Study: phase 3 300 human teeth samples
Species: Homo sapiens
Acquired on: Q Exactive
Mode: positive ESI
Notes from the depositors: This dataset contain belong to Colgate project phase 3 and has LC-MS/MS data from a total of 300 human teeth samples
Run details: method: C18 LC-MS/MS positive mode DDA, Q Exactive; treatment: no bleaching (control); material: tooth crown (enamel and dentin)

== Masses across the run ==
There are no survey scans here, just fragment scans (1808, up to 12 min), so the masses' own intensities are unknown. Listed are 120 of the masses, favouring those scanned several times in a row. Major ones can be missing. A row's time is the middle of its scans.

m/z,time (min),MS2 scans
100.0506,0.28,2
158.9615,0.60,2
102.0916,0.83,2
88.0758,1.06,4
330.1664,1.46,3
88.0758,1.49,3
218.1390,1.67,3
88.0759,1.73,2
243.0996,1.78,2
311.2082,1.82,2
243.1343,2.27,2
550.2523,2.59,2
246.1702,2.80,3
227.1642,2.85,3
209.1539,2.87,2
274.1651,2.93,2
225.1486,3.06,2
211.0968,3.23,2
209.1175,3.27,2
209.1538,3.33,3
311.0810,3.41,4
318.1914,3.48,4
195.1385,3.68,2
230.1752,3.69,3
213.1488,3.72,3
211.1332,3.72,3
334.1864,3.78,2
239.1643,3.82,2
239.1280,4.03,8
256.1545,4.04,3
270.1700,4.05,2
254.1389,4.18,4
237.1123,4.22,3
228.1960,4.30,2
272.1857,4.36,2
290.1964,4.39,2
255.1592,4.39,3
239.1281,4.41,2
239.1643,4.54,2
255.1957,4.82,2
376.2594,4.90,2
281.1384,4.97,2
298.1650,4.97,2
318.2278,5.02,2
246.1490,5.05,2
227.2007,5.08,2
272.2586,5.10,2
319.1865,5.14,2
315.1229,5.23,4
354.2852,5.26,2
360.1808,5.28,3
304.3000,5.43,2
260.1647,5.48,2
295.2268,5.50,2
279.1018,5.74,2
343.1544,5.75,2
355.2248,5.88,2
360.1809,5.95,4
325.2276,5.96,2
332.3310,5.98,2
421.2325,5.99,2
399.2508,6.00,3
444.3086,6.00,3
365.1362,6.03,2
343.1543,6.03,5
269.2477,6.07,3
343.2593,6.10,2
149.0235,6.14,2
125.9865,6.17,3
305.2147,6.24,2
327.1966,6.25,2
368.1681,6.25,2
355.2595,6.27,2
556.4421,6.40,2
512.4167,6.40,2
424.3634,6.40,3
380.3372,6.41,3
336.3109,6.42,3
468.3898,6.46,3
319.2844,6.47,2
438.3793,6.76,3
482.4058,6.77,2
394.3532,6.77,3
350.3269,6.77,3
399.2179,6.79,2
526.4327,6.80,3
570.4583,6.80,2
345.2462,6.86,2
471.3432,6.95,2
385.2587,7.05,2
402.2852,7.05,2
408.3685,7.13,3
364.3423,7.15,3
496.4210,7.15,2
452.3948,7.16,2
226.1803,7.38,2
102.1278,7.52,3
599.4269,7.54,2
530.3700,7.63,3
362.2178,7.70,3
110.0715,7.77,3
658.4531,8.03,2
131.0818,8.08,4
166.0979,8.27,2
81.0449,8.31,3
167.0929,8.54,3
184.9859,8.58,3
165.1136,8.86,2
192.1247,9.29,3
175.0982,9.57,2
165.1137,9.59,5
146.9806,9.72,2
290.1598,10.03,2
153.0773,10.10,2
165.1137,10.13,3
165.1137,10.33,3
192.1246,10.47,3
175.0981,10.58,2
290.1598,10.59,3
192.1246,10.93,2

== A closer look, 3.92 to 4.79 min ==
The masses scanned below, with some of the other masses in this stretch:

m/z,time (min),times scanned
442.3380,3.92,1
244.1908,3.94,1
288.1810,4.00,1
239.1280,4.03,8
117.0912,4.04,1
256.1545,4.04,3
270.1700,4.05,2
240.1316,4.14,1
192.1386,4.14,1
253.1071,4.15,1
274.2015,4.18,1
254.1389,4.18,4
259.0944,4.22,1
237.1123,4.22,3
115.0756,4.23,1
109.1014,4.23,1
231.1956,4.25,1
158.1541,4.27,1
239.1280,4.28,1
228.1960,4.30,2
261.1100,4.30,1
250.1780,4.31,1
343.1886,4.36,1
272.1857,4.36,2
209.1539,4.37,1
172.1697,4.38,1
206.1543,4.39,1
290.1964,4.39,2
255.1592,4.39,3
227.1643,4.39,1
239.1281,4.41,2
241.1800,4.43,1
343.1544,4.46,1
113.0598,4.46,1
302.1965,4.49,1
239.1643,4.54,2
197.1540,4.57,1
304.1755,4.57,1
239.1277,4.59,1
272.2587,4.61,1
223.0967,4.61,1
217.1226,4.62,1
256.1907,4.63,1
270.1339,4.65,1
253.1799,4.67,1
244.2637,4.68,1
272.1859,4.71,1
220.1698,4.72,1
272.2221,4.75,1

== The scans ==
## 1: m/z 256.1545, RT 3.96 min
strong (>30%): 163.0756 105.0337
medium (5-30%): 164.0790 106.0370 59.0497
Likely formula C13H18O4 ([M+NH4]+, ion C13H22NO4+). Likely class: Benzene and substituted derivatives.
Ranked candidates for C13H18O4 [M+NH4]+: 0.13 1-(2-hydroxypropoxy)propan-2-yl benzoate, CC(O)COCC(C)OC(=O)c1ccccc1 | 0.10 1-(1-hydroxypropan-2-yloxy)propan-2-yl benzoate, CC(CO)OCC(C)OC(=O)c1ccccc1 | 0.04 2-(2-hydroxypropoxy)propyl benzoate, CC(O)COC(C)COC(=O)c1ccccc1 | 0.03 2-(1-hydroxypropan-2-yloxy)propyl benzoate, CC(CO)OC(C)COC(=O)c1ccccc1 | 0.70 not listed
Peak formulas, by exact mass: 59.0497 C3H7O+ | 105.0337 C7H5O+ | 163.0756 C10H11O2+

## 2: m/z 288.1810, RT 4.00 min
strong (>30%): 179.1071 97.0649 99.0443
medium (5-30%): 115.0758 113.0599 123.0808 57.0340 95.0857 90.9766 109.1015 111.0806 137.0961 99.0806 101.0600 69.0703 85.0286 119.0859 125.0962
Likely formula C14H22O5 ([M+NH4]+, ion C14H26NO5+).
Peak formulas, by exact mass: 57.0340 C3H5O+ | 69.0703 C5H9+ | 85.0286 C4H5O2+ | 95.0857 C7H11+ | 97.0649 C6H9O+ | 99.0443 C5H7O2+ | 99.0806 C6H11O+ | 101.0600 C5H9O2+ | 109.1015 C8H13+ | 111.0806 C7H11O+ | 113.0599 C6H9O2+ | 115.0758 C6H11O2+ | 119.0859 C9H11+ | 123.0808 C8H11O+ | 125.0962 C8H13O+ | 137.0961 C9H13O+ | 179.1071 C11H15O2+

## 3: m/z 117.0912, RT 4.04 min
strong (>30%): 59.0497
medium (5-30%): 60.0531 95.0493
Composition C6H13O2+; not identified further.
Peak formulas, by exact mass: 59.0497 C3H7O+ (loss of C3H6O)

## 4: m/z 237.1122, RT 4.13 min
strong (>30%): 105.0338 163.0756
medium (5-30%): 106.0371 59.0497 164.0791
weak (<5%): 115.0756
Likely formula C13H16O4 ([M+H]+, ion C13H17O4+).
Peak formulas, by exact mass: 59.0497 C3H7O+ | 105.0338 C7H5O+ | 115.0756 C6H11O2+ | 163.0756 C10H11O2+ (loss of C3H6O2)

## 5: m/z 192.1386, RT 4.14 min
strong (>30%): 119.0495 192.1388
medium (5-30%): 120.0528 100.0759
Composition C12H18NO+; not identified further. Likely class: Benzene and substituted derivatives.
Peak formulas, by exact mass: 100.0759 C5H10NO+ (loss of C7H8) | 119.0495 C8H7O+ (loss of C4H11N) | 192.1388 C12H18NO+ (precursor)

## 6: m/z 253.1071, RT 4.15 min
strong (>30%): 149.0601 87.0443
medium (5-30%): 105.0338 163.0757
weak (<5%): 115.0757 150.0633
Likely formula C13H16O5 ([M+H]+, ion C13H17O5+). Likely class: Benzene and substituted derivatives.
Peak formulas, by exact mass: 87.0443 C4H7O2+ | 105.0338 C7H5O+ | 115.0757 C6H11O2+ | 149.0601 C9H9O2+ | 163.0757 C10H11O2+ (loss of C3H6O3)

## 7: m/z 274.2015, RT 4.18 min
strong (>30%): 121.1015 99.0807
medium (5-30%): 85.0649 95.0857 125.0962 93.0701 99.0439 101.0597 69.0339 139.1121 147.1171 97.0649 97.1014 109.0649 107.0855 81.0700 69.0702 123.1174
Composition C14H28NO4+; not identified further.
Peak formulas, by exact mass: 69.0339 C4H5O+ | 69.0702 C5H9+ | 81.0700 C6H9+ | 85.0649 C5H9O+ | 93.0701 C7H9+ | 95.0857 C7H11+ | 97.0649 C6H9O+ | 97.1014 C7H13+ | 99.0439 C5H7O2+ | 99.0807 C6H11O+ | 101.0597 C5H9O2+ | 107.0855 C8H11+ | 109.0649 C7H9O+ | 121.1015 C9H13+ | 123.1174 C9H15+ | 125.0962 C8H13O+ | 139.1121 C9H15O+ | 147.1171 C11H15+

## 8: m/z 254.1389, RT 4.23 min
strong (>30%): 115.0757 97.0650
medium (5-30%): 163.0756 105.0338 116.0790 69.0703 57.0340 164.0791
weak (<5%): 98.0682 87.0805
Comes out with scan 4, and the two masses fit one molecule, C13H16O4, as [M+H]+ there and [M+NH4]+ here. So this ion is probably C13H20NO4+.
Peak formulas, by exact mass: 57.0340 C3H5O+ | 69.0703 C5H9+ | 87.0805 C5H11O+ | 97.0650 C6H9O+ | 105.0338 C7H5O+ | 115.0757 C6H11O2+ | 163.0756 C10H11O2+ (loss of C3H9NO2)

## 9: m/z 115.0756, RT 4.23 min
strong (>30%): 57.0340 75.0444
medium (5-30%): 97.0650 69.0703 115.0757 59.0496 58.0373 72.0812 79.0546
Composition C6H11O2+; not identified further.
Peak formulas, by exact mass: 57.0340 C3H5O+ (loss of C3H6O) | 59.0496 C3H7O+ (loss of C3H4O) | 69.0703 C5H9+ (loss of CH2O2) | 75.0444 C3H7O2+ (loss of C3H4) | 79.0546 C6H7+ (loss of 2 H2O) | 97.0650 C6H9O+ (loss of H2O) | 115.0757 C6H11O2+ (precursor)

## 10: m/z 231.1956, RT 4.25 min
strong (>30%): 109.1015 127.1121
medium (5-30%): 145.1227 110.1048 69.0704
Likely formula C13H26O3 ([M+H]+, ion C13H27O3+).
Peak formulas, by exact mass: 69.0704 C5H9+ | 109.1015 C8H13+ | 127.1121 C8H15O+ | 145.1227 C8H17O2+ (loss of C5H10O)

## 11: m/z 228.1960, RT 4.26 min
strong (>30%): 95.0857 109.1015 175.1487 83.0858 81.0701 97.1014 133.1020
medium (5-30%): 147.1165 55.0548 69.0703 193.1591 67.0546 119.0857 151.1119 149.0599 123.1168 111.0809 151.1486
Composition C13H26NO2+; not identified further.
Peak formulas, by exact mass: 55.0548 C4H7+ | 67.0546 C5H7+ | 69.0703 C5H9+ | 81.0701 C6H9+ | 83.0858 C6H11+ | 95.0857 C7H11+ | 97.1014 C7H13+ | 109.1015 C8H13+ | 111.0809 C7H11O+ | 119.0857 C9H11+ | 123.1168 C9H15+ | 133.1020 C10H13+ | 147.1165 C11H15+ | 151.1119 C10H15O+ | 151.1486 C11H19+ (loss of C2H7NO2) | 175.1487 C13H19+ (loss of 2 H2O + NH3) | 193.1591 C13H21O+ (loss of H2O + NH3)

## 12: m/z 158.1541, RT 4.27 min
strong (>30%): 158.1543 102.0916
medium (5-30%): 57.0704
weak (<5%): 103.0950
Likely formula C9H19NO ([M+H]+, ion C9H20NO+).
Peak formulas, by exact mass: 57.0704 C4H9+ | 102.0916 C5H12NO+ (loss of C4H8) | 158.1543 C9H20NO+ (precursor)

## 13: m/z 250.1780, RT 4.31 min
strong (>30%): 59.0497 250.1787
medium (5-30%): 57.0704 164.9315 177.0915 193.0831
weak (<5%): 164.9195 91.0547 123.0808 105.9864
Tentatively 13-aminotridec-8-enoic acid, NCCCCC=CCCCCCCC(=O)O or a related isomer (C13H25NO2, [M+Na]+). Likely class: Fatty Acyls. Another ion of the same compound would help confirm this.
Peak formulas, by exact mass: 57.0704 C4H9+ | 59.0497 C3H7O+ | 91.0547 C7H7+ | 123.0808 C8H11O+ | 250.1787 C13H25NNaO2+ (precursor)

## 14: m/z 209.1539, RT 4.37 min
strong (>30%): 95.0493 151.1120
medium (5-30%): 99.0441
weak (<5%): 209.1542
Composition C13H21O2+; not identified further.
Peak formulas, by exact mass: 95.0493 C6H7O+ | 99.0441 C5H7O2+ | 151.1120 C10H15O+ (loss of C3H6O) | 209.1542 C13H21O2+ (precursor)

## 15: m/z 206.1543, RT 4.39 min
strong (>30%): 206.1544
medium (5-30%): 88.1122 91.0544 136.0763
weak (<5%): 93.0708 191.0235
Likely formula C13H19NO ([M+H]+, ion C13H20NO+).
Ranked candidates for C13H19NO [M+H]+: 0.09 N-pentyl-2-phenylacetamide, CCCCCNC(=O)Cc1ccccc1 | 0.07 N-(2-methylbutyl)-2-phenylacetamide, CCC(C)CNC(=O)Cc1ccccc1 | 0.84 not listed
Peak formulas, by exact mass: 88.1122 C5H14N+ | 91.0544 C7H7+ | 93.0708 C7H9+ | 136.0763 C8H10NO+ (loss of C5H10) | 206.1544 C13H20NO+ (precursor)

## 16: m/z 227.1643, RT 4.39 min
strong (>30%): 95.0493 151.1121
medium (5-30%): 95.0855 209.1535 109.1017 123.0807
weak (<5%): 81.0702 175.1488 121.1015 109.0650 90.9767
Composition C13H23O3+; not identified further.
Peak formulas, by exact mass: 81.0702 C6H9+ | 95.0493 C6H7O+ | 95.0855 C7H11+ | 109.0650 C7H9O+ | 109.1017 C8H13+ | 121.1015 C9H13+ | 123.0807 C8H11O+ | 151.1121 C10H15O+ (loss of C3H8O2) | 209.1535 C13H21O2+ (loss of H2O)

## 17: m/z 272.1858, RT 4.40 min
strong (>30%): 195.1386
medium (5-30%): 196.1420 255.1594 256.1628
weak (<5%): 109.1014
Composition C14H26NO4+; not identified further.
Peak formulas, by exact mass: 109.1014 C8H13+ | 195.1386 C12H19O2+ (loss of C2H7NO2) | 255.1594 C14H23O4+ (loss of NH3)

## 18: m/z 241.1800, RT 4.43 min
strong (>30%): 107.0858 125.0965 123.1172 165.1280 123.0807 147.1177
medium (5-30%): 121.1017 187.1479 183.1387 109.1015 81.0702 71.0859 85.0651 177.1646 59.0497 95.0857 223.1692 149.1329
Likely formula C14H24O3 ([M+H]+, ion C14H25O3+).
Peak formulas, by exact mass: 59.0497 C3H7O+ | 71.0859 C5H11+ | 81.0702 C6H9+ | 85.0651 C5H9O+ | 95.0857 C7H11+ | 107.0858 C8H11+ | 109.1015 C8H13+ | 121.1017 C9H13+ | 123.0807 C8H11O+ | 123.1172 C9H15+ | 125.0965 C8H13O+ | 147.1177 C11H15+ | 149.1329 C11H17+ (loss of C3H8O3) | 165.1280 C11H17O+ (loss of C3H8O2) | 177.1646 C13H21+ (loss of CH2O2 + H2O) | 183.1387 C11H19O2+ (loss of C3H6O) | 187.1479 C14H19+ (loss of 3 H2O) | 223.1692 C14H23O2+ (loss of H2O)

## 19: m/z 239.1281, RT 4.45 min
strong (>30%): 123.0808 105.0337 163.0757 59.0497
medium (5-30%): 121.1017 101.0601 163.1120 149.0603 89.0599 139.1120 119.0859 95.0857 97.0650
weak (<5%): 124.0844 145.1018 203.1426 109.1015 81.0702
Likely formula C13H18O4 ([M+H]+, ion C13H19O4+). Likely class: Benzene and substituted derivatives.
Peak formulas, by exact mass: 59.0497 C3H7O+ | 81.0702 C6H9+ | 89.0599 C4H9O2+ | 95.0857 C7H11+ | 97.0650 C6H9O+ | 101.0601 C5H9O2+ | 105.0337 C7H5O+ | 109.1015 C8H13+ | 119.0859 C9H11+ | 121.1017 C9H13+ | 123.0808 C8H11O+ | 139.1120 C9H15O+ | 145.1018 C11H13+ (loss of C2H6O4) | 149.0603 C9H9O2+ (loss of C4H10O2) | 163.0757 C10H11O2+ (loss of C3H8O2) | 163.1120 C11H15O+ (loss of C2H4O3)

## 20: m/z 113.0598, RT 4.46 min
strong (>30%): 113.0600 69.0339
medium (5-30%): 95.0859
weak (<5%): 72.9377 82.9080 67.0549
Likely formula C6H8O2 ([M+H]+, ion C6H9O2+).
Ranked candidates for C6H8O2 [M+H]+: 0.08 4-ethenoxybut-3-en-2-one, C=COC=CC(C)=O | 0.04 4-ethenoxybut-2-enal, C=COCC=CC=O | 0.03 1-hydroxyhexa-1,4-dien-3-one, CC=CC(=O)C=CO | 0.85 not listed
Peak formulas, by exact mass: 67.0549 C5H7+ (loss of CH2O2) | 69.0339 C4H5O+ (loss of C2H4O) | 113.0600 C6H9O2+ (precursor)

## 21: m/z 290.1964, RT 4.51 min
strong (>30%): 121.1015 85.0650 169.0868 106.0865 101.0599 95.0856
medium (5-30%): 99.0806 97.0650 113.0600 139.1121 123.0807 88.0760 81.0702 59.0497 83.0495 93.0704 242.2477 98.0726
Composition C14H28NO5+; not identified further.
Peak formulas, by exact mass: 59.0497 C3H7O+ | 81.0702 C6H9+ | 83.0495 C5H7O+ | 85.0650 C5H9O+ | 93.0704 C7H9+ | 95.0856 C7H11+ | 97.0650 C6H9O+ | 99.0806 C6H11O+ | 101.0599 C5H9O2+ | 113.0600 C6H9O2+ | 121.1015 C9H13+ | 123.0807 C8H11O+ | 139.1121 C9H15O+

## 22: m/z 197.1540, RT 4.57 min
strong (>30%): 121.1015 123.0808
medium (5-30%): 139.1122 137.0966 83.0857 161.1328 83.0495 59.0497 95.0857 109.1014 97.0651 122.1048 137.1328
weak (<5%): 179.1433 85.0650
Composition C12H21O2+; not identified further.
Peak formulas, by exact mass: 59.0497 C3H7O+ | 83.0495 C5H7O+ | 83.0857 C6H11+ | 85.0650 C5H9O+ | 95.0857 C7H11+ | 97.0651 C6H9O+ | 109.1014 C8H13+ (loss of C4H8O2) | 121.1015 C9H13+ (loss of C3H8O2) | 123.0808 C8H11O+ (loss of C4H10O) | 137.0966 C9H13O+ (loss of C3H8O) | 137.1328 C10H17+ (loss of C2H4O2) | 139.1122 C9H15O+ (loss of C3H6O) | 161.1328 C12H17+ (loss of 2 H2O) | 179.1433 C12H19O+ (loss of H2O)

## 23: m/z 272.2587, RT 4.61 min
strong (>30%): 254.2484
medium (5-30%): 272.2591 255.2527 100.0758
Likely formula C16H33NO2 ([M+H]+, ion C16H34NO2+).
Ranked candidates for C16H33NO2 [M+H]+: 0.11 CCCCCCCCCCCCN1CCOC(O)C1 (in silico) | 0.89 not listed
Peak formulas, by exact mass: 100.0758 C5H10NO+ | 254.2484 C16H32NO+ (loss of H2O) | 272.2591 C16H34NO2+ (precursor)

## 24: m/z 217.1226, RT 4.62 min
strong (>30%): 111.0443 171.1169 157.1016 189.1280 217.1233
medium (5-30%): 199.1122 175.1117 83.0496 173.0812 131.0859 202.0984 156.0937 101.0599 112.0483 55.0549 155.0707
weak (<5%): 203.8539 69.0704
Composition C14H17O2+; not identified further.
Peak formulas, by exact mass: 55.0549 C4H7+ | 69.0704 C5H9+ | 83.0496 C5H7O+ | 101.0599 C5H9O2+ | 111.0443 C6H7O2+ | 131.0859 C10H11+ (loss of C4H6O2) | 157.1016 C12H13+ (loss of C2H4O2) | 171.1169 C13H15+ (loss of CH2O2) | 175.1117 C12H15O+ (loss of C2H2O) | 189.1280 C13H17O+ (loss of CO) | 199.1122 C14H15O+ (loss of H2O) | 217.1233 C14H17O2+ (precursor)

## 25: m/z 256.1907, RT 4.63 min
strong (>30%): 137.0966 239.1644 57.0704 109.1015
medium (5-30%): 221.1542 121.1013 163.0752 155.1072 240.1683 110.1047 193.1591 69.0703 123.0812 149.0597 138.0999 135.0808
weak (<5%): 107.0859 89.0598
Composition C14H26NO3+; not identified further.
Peak formulas, by exact mass: 57.0704 C4H9+ | 69.0703 C5H9+ | 107.0859 C8H11+ | 109.1015 C8H13+ | 121.1013 C9H13+ | 123.0812 C8H11O+ | 135.0808 C9H11O+ | 137.0966 C9H13O+ | 155.1072 C9H15O2+ | 193.1591 C13H21O+ (loss of CH5NO2) | 221.1542 C14H21O2+ (loss of H2O + NH3) | 239.1644 C14H23O3+ (loss of NH3)

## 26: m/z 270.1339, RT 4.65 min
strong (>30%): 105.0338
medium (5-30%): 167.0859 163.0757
Likely formula C13H16O5 ([M+NH4]+, ion C13H20NO5+). Likely class: Benzene and substituted derivatives.
Peak formulas, by exact mass: 105.0338 C7H5O+ | 163.0757 C10H11O2+

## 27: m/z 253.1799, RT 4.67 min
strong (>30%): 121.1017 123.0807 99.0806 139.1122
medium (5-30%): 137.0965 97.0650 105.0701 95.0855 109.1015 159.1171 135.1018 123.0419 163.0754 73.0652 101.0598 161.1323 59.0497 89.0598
Likely formula C15H24O3 ([M+H]+, ion C15H25O3+).
Peak formulas, by exact mass: 59.0497 C3H7O+ | 73.0652 C4H9O+ | 95.0855 C7H11+ | 97.0650 C6H9O+ | 99.0806 C6H11O+ | 101.0598 C5H9O2+ | 105.0701 C8H9+ | 109.1015 C8H13+ | 121.1017 C9H13+ | 123.0807 C8H11O+ | 135.1018 C6H15O3+ | 137.0965 C9H13O+ | 139.1122 C9H15O+ | 159.1171 C12H15+ | 161.1323 C12H17+ (loss of C3H8O3)

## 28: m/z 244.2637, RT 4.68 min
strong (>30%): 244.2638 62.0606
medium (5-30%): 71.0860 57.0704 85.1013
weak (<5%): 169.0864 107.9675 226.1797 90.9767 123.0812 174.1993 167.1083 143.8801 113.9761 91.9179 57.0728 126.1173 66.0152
Likely formula C15H33NO ([M+H]+, ion C15H34NO+).
Ranked candidates for C15H33NO [M+H]+: 0.48 2-(tridecan-2-ylamino)ethanol, CCCCCCCCCCCC(C)NCCO | 0.52 not listed
Peak formulas, by exact mass: 57.0704 C4H9+ | 62.0606 C2H8NO+ | 71.0860 C5H11+ | 85.1013 C6H13+ | 244.2638 C15H34NO+ (precursor)

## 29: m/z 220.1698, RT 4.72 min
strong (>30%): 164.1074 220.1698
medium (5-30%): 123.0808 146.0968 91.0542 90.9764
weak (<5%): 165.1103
Likely formula C14H21NO ([M+H]+, ion C14H22NO+).
Peak formulas, by exact mass: 91.0542 C7H7+ | 123.0808 C8H11O+ (loss of C6H11N) | 146.0968 C10H12N+ (loss of C4H10O) | 164.1074 C10H14NO+ (loss of C4H8) | 220.1698 C14H22NO+ (precursor)

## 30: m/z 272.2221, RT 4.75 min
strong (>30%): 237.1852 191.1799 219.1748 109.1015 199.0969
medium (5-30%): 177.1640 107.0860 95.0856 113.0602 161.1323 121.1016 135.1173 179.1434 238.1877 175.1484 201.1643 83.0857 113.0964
Likely formula C15H26O3 ([M+NH4]+, ion C15H30NO3+).
Peak formulas, by exact mass: 83.0857 C6H11+ | 95.0856 C7H11+ | 107.0860 C8H11+ | 109.1015 C8H13+ | 113.0602 C6H9O2+ | 113.0964 C7H13O+ | 121.1016 C9H13+ | 135.1173 C10H15+ | 161.1323 C12H17+ | 175.1484 C13H19+ | 177.1640 C13H21+ | 179.1434 C12H19O+ | 191.1799 C14H23+ | 201.1643 C15H21+ | 219.1748 C15H23O+ (loss of 2 H2O + NH3) | 237.1852 C15H25O2+ (loss of H2O + NH3)

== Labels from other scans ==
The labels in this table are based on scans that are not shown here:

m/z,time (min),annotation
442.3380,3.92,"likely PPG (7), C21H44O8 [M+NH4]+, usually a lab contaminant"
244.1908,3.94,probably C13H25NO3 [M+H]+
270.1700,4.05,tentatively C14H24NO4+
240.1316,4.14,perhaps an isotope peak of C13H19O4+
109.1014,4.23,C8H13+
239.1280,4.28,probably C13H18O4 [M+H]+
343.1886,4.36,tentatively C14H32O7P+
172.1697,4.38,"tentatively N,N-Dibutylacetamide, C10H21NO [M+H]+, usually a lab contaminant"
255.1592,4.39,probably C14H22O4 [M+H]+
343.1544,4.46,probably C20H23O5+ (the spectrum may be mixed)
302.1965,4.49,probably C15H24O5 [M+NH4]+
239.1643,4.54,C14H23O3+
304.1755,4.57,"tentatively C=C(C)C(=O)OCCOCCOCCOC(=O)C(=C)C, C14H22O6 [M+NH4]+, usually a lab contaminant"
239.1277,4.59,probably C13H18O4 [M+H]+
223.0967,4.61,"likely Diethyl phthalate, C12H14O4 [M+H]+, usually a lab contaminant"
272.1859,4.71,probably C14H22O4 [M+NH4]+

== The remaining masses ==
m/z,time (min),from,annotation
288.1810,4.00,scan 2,probably C14H22O5 [M+NH4]+
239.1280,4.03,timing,probably [M+H]+ of the molecule that gives 256.1545 (C13H18O4)
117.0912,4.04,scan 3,C6H13O2+
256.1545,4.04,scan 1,probably C13H18O4 [M+NH4]+
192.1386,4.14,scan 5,C12H18NO+
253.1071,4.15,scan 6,probably C13H16O5 [M+H]+
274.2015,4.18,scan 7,C14H28NO4+
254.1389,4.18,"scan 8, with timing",probably [M+NH4]+ of the molecule that gives 237.1123 (C13H16O4)
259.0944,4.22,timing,probably [M+Na]+ of the molecule that gives 237.1123 (C13H16O4)
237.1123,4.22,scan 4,probably C13H16O4 [M+H]+
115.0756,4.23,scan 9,C6H11O2+
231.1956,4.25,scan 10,probably C13H26O3 [M+H]+
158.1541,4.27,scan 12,probably C9H19NO [M+H]+
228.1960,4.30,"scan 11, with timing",probably [M+H]+ of the molecule that gives 250.1780 (tentatively 13-aminotridec-8-enoic acid or an isomer)
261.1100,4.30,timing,probably [M+Na]+ of the molecule that gives 239.1280 (C13H18O4)
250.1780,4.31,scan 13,"tentatively 13-aminotridec-8-enoic acid or an isomer, C13H25NO2 [M+Na]+"
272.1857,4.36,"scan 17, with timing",probably [M+NH4]+ of the molecule that gives 255.1592 (C14H22O4)
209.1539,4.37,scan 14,C13H21O2+
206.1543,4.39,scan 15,probably C13H19NO [M+H]+
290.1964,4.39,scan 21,C14H28NO5+
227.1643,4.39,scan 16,C13H23O3+
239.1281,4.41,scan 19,probably C13H18O4 [M+H]+
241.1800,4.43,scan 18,probably C14H24O3 [M+H]+
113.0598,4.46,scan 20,probably C6H8O2 [M+H]+
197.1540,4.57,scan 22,C12H21O2+
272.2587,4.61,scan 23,probably C16H33NO2 [M+H]+
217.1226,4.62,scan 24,C14H17O2+
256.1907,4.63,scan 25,C14H26NO3+
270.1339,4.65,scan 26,probably C13H16O5 [M+NH4]+
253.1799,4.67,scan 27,probably C15H24O3 [M+H]+
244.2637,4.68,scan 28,probably C15H33NO [M+H]+
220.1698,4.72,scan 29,probably C14H21NO [M+H]+
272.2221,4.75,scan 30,probably C15H26O3 [M+NH4]+

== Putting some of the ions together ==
- At 4.04 min, 2 masses probably come from one molecule, C13H18O4: 256.1545 [M+NH4]+ and 239.1280 [M+H]+.
- At 4.22 min, 3 masses probably come from one molecule, C13H16O4: 237.1123 [M+H]+, 259.0944 [M+Na]+ and 254.1389 [M+NH4]+.
- At 4.28 min, 2 masses probably come from one molecule, C13H18O4: 239.1280 [M+H]+ and 261.1100 [M+Na]+.
- At 4.31 min, 2 masses probably come from one molecule, tentatively 13-aminotridec-8-enoic acid or an isomer (C13H25NO2): 250.1780 [M+Na]+ and 228.1960 [M+H]+.
- At 4.39 min, 2 masses probably come from one molecule, C14H22O4: 255.1592 [M+H]+ and 272.1857 [M+NH4]+.